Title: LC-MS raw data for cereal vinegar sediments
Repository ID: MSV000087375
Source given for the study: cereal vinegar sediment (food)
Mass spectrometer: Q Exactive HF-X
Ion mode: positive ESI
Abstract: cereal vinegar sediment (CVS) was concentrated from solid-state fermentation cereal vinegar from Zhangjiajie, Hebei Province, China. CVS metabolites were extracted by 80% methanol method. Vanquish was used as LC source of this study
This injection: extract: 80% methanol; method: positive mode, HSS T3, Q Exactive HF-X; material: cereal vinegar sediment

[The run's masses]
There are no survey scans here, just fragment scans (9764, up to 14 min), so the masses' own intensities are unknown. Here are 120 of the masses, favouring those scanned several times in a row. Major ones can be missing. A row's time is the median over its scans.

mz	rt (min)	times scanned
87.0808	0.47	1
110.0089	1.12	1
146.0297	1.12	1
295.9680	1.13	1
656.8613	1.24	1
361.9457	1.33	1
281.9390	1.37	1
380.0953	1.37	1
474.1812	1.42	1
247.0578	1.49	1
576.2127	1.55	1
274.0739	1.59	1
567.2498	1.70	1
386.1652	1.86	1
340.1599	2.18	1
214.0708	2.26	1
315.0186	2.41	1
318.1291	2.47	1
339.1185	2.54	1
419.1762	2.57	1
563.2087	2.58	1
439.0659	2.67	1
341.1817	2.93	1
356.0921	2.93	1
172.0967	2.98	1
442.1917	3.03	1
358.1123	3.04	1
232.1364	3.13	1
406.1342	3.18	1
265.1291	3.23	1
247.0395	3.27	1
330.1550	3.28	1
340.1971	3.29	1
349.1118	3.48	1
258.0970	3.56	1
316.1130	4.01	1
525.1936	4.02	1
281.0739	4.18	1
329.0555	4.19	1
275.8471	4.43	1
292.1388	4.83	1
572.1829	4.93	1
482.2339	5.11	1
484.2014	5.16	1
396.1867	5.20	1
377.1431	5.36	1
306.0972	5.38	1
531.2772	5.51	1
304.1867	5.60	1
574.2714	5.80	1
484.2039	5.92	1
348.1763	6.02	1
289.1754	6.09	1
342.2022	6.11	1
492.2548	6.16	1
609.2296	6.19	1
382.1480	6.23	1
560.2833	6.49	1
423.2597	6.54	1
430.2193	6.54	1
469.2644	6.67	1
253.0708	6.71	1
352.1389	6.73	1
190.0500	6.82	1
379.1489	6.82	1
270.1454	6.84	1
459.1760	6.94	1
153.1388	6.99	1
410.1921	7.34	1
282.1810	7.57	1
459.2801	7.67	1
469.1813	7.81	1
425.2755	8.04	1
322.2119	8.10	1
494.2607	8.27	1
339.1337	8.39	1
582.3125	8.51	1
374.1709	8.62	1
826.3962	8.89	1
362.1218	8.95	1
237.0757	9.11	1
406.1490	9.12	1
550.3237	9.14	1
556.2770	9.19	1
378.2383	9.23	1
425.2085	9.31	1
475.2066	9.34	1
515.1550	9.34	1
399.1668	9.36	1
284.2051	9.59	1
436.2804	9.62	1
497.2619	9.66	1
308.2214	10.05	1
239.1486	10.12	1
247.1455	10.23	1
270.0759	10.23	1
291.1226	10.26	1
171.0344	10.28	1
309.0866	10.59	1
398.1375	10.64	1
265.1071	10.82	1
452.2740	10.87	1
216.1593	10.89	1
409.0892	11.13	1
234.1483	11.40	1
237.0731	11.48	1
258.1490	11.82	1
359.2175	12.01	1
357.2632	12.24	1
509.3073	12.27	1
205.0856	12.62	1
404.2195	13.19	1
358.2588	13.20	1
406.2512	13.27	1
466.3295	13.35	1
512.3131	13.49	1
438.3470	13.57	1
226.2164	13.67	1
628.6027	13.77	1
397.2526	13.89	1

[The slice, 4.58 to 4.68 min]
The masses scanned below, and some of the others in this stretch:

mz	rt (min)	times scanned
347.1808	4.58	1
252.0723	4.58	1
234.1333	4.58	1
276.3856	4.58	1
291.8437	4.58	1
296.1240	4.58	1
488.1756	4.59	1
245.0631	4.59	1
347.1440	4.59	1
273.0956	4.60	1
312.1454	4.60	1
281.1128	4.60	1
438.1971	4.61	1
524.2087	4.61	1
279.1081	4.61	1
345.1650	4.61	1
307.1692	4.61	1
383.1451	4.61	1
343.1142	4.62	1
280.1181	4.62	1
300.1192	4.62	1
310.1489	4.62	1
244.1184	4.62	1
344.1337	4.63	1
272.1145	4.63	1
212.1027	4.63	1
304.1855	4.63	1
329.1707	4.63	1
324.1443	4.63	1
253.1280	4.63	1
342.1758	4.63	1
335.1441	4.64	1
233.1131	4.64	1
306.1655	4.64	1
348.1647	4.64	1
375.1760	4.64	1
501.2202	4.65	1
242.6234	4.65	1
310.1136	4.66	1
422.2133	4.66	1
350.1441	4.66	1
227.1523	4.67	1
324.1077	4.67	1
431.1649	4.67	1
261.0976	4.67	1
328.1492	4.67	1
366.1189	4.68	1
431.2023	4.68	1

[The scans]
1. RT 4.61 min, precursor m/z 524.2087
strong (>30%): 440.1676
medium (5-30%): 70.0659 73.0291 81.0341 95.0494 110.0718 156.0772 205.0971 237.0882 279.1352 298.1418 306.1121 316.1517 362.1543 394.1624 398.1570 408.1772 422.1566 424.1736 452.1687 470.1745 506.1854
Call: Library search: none. No confident formula. By mass alone: 156.0772 C6H10N3O2+, 110.0718 C5H8N3+, 95.0494 C6H7O+, 81.0341 C5H5O+, 73.0291 C3H5O2+, 70.0659 C4H8N+.

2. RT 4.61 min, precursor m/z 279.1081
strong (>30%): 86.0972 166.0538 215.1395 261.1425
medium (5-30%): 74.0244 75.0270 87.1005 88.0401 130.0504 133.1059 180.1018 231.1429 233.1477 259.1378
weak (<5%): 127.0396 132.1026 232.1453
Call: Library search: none. No confident formula. By mass alone: 130.0504 C5H8NO3+, 88.0401 C3H6NO2+, 86.0972 C5H12N+, 74.0244 C2H4NO2+. Often a marker: 86.0972 (leucine or isoleucine immonium); isomers are possible.

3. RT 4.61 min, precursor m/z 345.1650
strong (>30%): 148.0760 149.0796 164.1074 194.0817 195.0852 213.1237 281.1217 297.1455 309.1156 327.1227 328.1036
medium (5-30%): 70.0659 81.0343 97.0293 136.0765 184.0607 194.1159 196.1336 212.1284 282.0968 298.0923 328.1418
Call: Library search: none. No confident formula. Neutral losses: C5H8O4 to 213.1237. By mass alone: 164.1074 C10H14NO+, 136.0765 C8H10NO+, 97.0293 C5H5O2+, 81.0343 C5H5O+, 70.0659 C4H8N+.

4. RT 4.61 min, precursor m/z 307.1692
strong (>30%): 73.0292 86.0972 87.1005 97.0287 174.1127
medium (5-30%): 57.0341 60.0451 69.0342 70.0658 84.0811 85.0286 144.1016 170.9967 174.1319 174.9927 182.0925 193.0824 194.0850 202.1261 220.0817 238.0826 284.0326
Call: C12H24N3O6+; most likely C12H23N3O6 as [M+H]+. No structure assigned. The selected precursor is its M+1 isotope peak. (p = 0.92)

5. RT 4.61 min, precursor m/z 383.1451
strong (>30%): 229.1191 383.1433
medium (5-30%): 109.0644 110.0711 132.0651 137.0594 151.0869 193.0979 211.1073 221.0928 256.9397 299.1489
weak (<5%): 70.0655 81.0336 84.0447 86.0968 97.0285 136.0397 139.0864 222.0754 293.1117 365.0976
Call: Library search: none. No confident formula. Neutral losses: C6H10O5 to 221.0928. By mass alone: 151.0869 C8H11N2O+, 97.0285 C5H5O2+, 86.0968 C5H12N+, 84.0447 C4H6NO+, 81.0336 C5H5O+, 70.0655 C4H8N+.

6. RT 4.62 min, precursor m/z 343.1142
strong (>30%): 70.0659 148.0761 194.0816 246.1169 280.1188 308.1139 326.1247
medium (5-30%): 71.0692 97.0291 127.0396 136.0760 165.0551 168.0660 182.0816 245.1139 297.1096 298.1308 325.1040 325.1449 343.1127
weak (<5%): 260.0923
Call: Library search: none. Formula candidates: C15H23N2O3S2+ 0.54. If right, neutral C15H22N2O3S2, [M+H]+. If C15H23N2O3S2+: assigned product ions: 297.1096 C14H21N2OS2+, 246.1169 C11H20NO3S+, 194.0816 C10H12NO3+, 182.0816 C9H12NO3+, 168.0660 C8H10NO3+, 165.0551 C9H9O3+, 148.0761 C9H10NO+, 136.0760 C8H10NO+, 127.0396 C6H7O3+, 97.0291 C5H5O2+, 70.0659 C4H8N+.

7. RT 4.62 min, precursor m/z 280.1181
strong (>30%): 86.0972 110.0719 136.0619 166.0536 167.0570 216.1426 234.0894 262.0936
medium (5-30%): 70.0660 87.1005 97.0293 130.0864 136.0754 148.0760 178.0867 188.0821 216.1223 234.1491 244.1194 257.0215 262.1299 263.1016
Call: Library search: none. No confident formula. Neutral losses: C5H8O4 to 148.0760. By mass alone: 130.0864 C6H12NO2+, 110.0719 C5H8N3+, 97.0293 C5H5O2+, 86.0972 C5H12N+, 70.0660 C4H8N+. Often a marker: 110.0719 (histidine immonium), 86.0972 (leucine or isoleucine immonium), 70.0660 (proline immonium); isomers are possible.

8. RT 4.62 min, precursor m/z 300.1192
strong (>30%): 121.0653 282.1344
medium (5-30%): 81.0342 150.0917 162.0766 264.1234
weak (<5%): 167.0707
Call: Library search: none. No confident formula. By mass alone: 150.0917 C9H12NO+, 121.0653 C8H9O+, 81.0342 C5H5O+.

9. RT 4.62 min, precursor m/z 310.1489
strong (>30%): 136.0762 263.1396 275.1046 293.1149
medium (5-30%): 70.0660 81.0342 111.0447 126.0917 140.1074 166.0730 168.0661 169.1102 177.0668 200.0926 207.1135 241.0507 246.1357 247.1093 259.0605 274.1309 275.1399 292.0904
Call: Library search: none. No confident formula. By mass alone: 168.0661 C8H10NO3+, 140.1074 C8H14NO+, 136.0762 C8H10NO+, 126.0917 C7H12NO+, 111.0447 C6H7O2+, 81.0342 C5H5O+, 70.0660 C4H8N+. Often a marker: 136.0762 (tyrosine immonium); isomers are possible.

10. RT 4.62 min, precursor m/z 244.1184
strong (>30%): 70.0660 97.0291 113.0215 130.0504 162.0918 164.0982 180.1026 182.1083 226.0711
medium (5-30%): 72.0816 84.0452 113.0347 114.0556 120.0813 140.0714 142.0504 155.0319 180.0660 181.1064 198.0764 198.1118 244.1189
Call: Tentative composition C11H18NO5+. This ion alone may not settle the call. (p = 0.50).
Annotated peaks:
- 70.0660 C4H8N+
- 72.0816 C4H10N+
- 84.0452 C4H6NO+
- 97.0291 C5H5O2+
- 114.0556 C5H8NO2+
- 120.0813 C8H10N+
- 130.0504 C5H8NO3+
- 140.0714 C7H10NO2+
- 142.0504 C6H8NO3+
- 162.0918 C10H12NO+
- 180.0660 C9H10NO3+
- 180.1026 C10H14NO2+ (CH2O2 + H2O lost)
- 198.0764 C9H12NO4+ (C2H6O lost)
- 244.1189 C11H18NO5+ precursor

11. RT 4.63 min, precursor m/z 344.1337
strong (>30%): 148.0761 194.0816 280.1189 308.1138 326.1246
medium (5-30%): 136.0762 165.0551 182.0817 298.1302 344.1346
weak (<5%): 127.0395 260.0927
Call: C15H22NO8+; most likely C15H21NO8 as [M+H]+. No structure assigned. (p = 0.95).
Ranked candidates for C15H21NO8 [M+H]+:
- N-(1-deoxy-fructopyranos-1-yl)-tyrosine betaine, O=C(O)C(Cc1ccc(O)cc1)NCC1(O)OCC(O)C(O)C1O 15%
- N-Fructosyl tyrosine, O=C(O)C(Cc1ccc(O)cc1)NCC1(O)OC(CO)C(O)C1O 11%
- O=C(O)C(Cc1ccc(O)cc1)NCC(=O)C(O)C(O)C(O)CO 3%
- none of these 71%
Annotated peaks:
- 127.0395 C6H7O3+
- 136.0762 C8H10NO+
- 148.0761 C9H10NO+
- 165.0551 C9H9O3+
- 182.0817 C9H12NO3+
- 194.0816 C10H12NO3+
- 260.0927 C14H14NO4+
- 280.1189 C14H18NO5+ (CH2O2 + H2O lost)
- 298.1302 C14H20NO6+ (CH2O2 lost)
- 308.1138 C15H18NO6+ (2 H2O lost)
- 326.1246 C15H20NO7+ (H2O lost)
- 344.1346 C15H22NO8+ precursor

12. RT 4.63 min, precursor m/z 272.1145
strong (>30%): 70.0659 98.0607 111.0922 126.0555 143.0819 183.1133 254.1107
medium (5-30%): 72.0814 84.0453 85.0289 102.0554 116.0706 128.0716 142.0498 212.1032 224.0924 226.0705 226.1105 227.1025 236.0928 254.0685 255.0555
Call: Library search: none. No confident formula. Neutral losses: CH2O2 to 226.1105. By mass alone: 143.0819 C6H11N2O2+, 128.0716 C6H10NO2+, 126.0555 C6H8NO2+, 116.0706 C5H10NO2+, 111.0922 C6H11N2+, 102.0554 C4H8NO2+, 98.0607 C5H8NO+, 85.0289 C4H5O2+, 84.0453 C4H6NO+, 72.0814 C4H10N+, 70.0659 C4H8N+. Often a marker: 84.0453 (glutamate or glutamine fragment), 70.0659 (proline immonium); isomers are possible.

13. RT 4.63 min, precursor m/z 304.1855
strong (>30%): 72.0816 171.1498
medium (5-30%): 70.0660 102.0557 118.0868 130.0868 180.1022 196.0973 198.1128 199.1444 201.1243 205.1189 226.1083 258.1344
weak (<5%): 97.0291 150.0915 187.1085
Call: C13H26N3O5+; most likely C13H25N3O5 as [M+H]+. No structure assigned. (p = 0.78).
Annotated peaks:
- 70.0660 C4H8N+
- 72.0816 C4H10N+
- 97.0291 C5H5O2+
- 102.0557 C4H8NO2+
- 118.0868 C5H12NO2+
- 130.0868 C6H12NO2+
- 150.0915 C9H12NO+
- 171.1498 C9H19N2O+
- 180.1022 C10H14NO2+
- 187.1085 C8H15N2O3+
- 196.0973 C10H14NO3+
- 198.1128 C10H16NO3+
- 199.1444 C10H19N2O2+
- 201.1243 C9H17N2O3+
- 205.1189 C8H17N2O4+ (C5H9NO lost)
- 226.1083 C11H16NO4+
- 258.1344 C12H20NO5+ (CH6N2 lost)

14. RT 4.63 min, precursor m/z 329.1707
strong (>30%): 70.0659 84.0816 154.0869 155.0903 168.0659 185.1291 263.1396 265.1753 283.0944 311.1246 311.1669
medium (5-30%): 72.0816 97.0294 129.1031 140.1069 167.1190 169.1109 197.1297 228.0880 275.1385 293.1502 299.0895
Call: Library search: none. No confident formula. Neutral losses: 2 H2O to 293.1502, C5H8O4 to 197.1297, C6H10O5 to 167.1190. By mass alone: 168.0659 C8H10NO3+, 167.1190 C9H15N2O+, 154.0869 C8H12NO2+, 129.1031 C6H13N2O+, 97.0294 C5H5O2+, 84.0816 C5H10N+, 72.0816 C4H10N+, 70.0659 C4H8N+. Often a marker: 84.0816 (lysine or pipecolate immonium), 70.0659 (proline immonium); isomers are possible.

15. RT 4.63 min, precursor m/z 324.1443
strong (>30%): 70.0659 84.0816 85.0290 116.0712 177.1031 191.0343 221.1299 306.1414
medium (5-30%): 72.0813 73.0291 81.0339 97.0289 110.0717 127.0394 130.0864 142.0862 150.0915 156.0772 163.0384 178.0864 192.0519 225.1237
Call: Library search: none. No confident formula. Neutral losses: C6H10O4 to 178.0864. By mass alone: 156.0772 C6H10N3O2+, 130.0864 C6H12NO2+, 127.0394 C6H7O3+, 116.0712 C5H10NO2+, 110.0717 C5H8N3+, 97.0289 C5H5O2+, 85.0290 C4H5O2+, 84.0816 C5H10N+, 81.0339 C5H5O+, 73.0291 C3H5O2+, 72.0813 C4H10N+, 70.0659 C4H8N+. Often a marker: 110.0717 (histidine immonium), 84.0816 (lysine or pipecolate immonium), 70.0659 (proline immonium); isomers are possible.

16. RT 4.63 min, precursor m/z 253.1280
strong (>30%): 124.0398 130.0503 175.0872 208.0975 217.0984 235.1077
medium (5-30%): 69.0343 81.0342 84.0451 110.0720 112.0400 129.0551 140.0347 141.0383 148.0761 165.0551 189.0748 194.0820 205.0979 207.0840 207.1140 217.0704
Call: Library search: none. No confident formula. By mass alone: 140.0347 C6H6NO3+, 130.0503 C5H8NO3+, 112.0400 C5H6NO2+, 110.0720 C5H8N3+, 84.0451 C4H6NO+, 81.0342 C5H5O+, 69.0343 C4H5O+.

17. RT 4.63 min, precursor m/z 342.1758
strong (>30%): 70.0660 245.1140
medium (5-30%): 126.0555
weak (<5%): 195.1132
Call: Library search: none. No confident formula. By mass alone: 126.0555 C6H8NO2+, 70.0660 C4H8N+. Often a marker: 70.0660 (proline immonium); isomers are possible.

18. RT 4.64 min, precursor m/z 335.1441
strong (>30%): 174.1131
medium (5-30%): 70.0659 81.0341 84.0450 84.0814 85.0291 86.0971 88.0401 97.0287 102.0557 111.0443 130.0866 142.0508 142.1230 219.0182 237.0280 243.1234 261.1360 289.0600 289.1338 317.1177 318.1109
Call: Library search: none. Formula candidates: C13H23N2O8+ 0.27. By mass alone: 174.1131 C8H16NO3+, 142.1230 C8H16NO+, 142.0508 C6H8NO3+, 130.0866 C6H12NO2+, 111.0443 C6H7O2+, 102.0557 C4H8NO2+, 97.0287 C5H5O2+, 88.0401 C3H6NO2+, 86.0971 C5H12N+, 85.0291 C4H5O2+, 84.0814 C5H10N+, 84.0450 C4H6NO+, 81.0341 C5H5O+, 70.0659 C4H8N+. Often a marker: 70.0659 (proline immonium); isomers are possible.

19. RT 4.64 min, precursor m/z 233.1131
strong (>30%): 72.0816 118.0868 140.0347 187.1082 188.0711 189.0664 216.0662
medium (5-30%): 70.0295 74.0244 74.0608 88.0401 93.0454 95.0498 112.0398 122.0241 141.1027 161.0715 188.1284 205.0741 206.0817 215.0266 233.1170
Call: C9H17N2O5+; most likely C9H16N2O5 as [M+H]+. No structure assigned. (p = 0.99).
Annotated peaks:
- 70.0295 C3H4NO+
- 72.0816 C4H10N+
- 74.0244 C2H4NO2+
- 74.0608 C3H8NO+
- 88.0401 C3H6NO2+
- 93.0454 C5H5N2+
- 95.0498 C6H7O+
- 112.0398 C5H6NO2+
- 118.0868 C5H12NO2+
- 122.0241 C6H4NO2+
- 140.0347 C6H6NO3+
- 141.1027 C7H13N2O+ (C2H4O4 lost)
- 161.0715 C9H9N2O+
- 187.1082 C8H15N2O3+ (CH2O2 lost)
- 233.1170 C9H17N2O5+ precursor

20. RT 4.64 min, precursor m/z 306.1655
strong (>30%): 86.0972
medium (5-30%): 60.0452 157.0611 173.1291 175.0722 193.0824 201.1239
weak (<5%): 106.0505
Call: C12H24N3O6+; most likely C12H23N3O6 as [M+H]+. No structure assigned. (p = 0.97).
Ranked candidates for C12H23N3O6 [M+H]+:
- Leu-Ser-Ser, CC(C)CC(N)C(=O)NC(CO)C(=O)NC(CO)C(=O)O 39%
- Ile-Ser-Ser, CCC(C)C(N)C(=O)NC(CO)C(=O)NC(CO)C(=O)O 8%
- none of these 53%
Annotated peaks:
- 60.0452 C2H6NO+
- 86.0972 C5H12N+
- 106.0505 C3H8NO3+
- 157.0611 C6H9N2O3+
- 173.1291 C8H17N2O2+
- 175.0722 C6H11N2O4+
- 193.0824 C6H13N2O5+
- 201.1239 C9H17N2O3+

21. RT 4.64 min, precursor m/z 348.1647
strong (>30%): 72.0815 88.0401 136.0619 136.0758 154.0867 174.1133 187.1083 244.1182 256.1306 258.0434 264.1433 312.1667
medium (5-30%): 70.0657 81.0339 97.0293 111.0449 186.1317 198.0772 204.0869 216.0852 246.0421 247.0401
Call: Tentative composition C15H26NO8+. (p = 0.56).
Annotated peaks:
- 70.0657 C4H8N+
- 72.0815 C4H10N+
- 81.0339 C5H5O+
- 88.0401 C3H6NO2+
- 97.0293 C5H5O2+
- 111.0449 C6H7O2+
- 136.0619 C4H10NO4+
- 136.0758 C8H10NO+
- 154.0867 C8H12NO2+
- 174.1133 C8H16NO3+
- 198.0772 C9H12NO4+
- 204.0869 C8H14NO5+
- 244.1182 C11H18NO5+

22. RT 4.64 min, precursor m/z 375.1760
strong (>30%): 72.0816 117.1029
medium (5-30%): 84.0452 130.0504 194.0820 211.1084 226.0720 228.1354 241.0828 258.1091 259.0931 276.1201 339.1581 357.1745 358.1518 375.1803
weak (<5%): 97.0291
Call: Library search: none. No confident formula. By mass alone: 130.0504 C5H8NO3+, 117.1029 C5H13N2O+, 84.0452 C4H6NO+, 72.0816 C4H10N+.

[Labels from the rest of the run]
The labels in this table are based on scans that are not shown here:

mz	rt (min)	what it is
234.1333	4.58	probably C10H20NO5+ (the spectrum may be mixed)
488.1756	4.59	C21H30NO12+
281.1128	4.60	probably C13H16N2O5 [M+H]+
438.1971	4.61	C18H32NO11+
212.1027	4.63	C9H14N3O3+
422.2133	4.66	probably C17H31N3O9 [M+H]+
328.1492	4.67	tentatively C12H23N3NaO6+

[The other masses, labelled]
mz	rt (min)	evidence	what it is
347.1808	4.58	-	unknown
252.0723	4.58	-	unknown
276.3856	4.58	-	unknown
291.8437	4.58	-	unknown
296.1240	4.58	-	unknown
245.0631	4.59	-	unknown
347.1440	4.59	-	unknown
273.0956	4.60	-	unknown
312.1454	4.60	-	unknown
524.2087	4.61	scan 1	unknown
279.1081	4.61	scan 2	unknown
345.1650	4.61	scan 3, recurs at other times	unknown (perhaps background, or a peak's tail)
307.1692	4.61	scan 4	perhaps an isotope peak of C12H24N3O6+
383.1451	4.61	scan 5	unknown
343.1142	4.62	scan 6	unknown
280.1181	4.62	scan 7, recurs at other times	unknown (perhaps background, or a peak's tail)
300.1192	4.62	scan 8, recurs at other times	unknown (perhaps background, or a peak's tail)
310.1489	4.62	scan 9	unknown
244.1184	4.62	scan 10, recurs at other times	tentatively C11H18NO5+ (perhaps background, or a peak's tail)
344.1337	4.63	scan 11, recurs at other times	probably C15H21NO8 [M+H]+ (perhaps background, or a peak's tail)
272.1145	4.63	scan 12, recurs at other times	unknown (perhaps background, or a peak's tail)
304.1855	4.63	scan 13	probably C13H25N3O5 [M+H]+
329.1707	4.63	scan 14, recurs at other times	unknown (perhaps background, or a peak's tail)
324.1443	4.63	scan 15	unknown
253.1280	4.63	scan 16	unknown
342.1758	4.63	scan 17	unknown
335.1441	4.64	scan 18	unknown
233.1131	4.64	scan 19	probably C9H16N2O5 [M+H]+
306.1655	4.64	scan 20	probably C12H23N3O6 [M+H]+
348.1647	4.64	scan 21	tentatively C15H26NO8+
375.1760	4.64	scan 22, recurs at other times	unknown (perhaps background, or a peak's tail)
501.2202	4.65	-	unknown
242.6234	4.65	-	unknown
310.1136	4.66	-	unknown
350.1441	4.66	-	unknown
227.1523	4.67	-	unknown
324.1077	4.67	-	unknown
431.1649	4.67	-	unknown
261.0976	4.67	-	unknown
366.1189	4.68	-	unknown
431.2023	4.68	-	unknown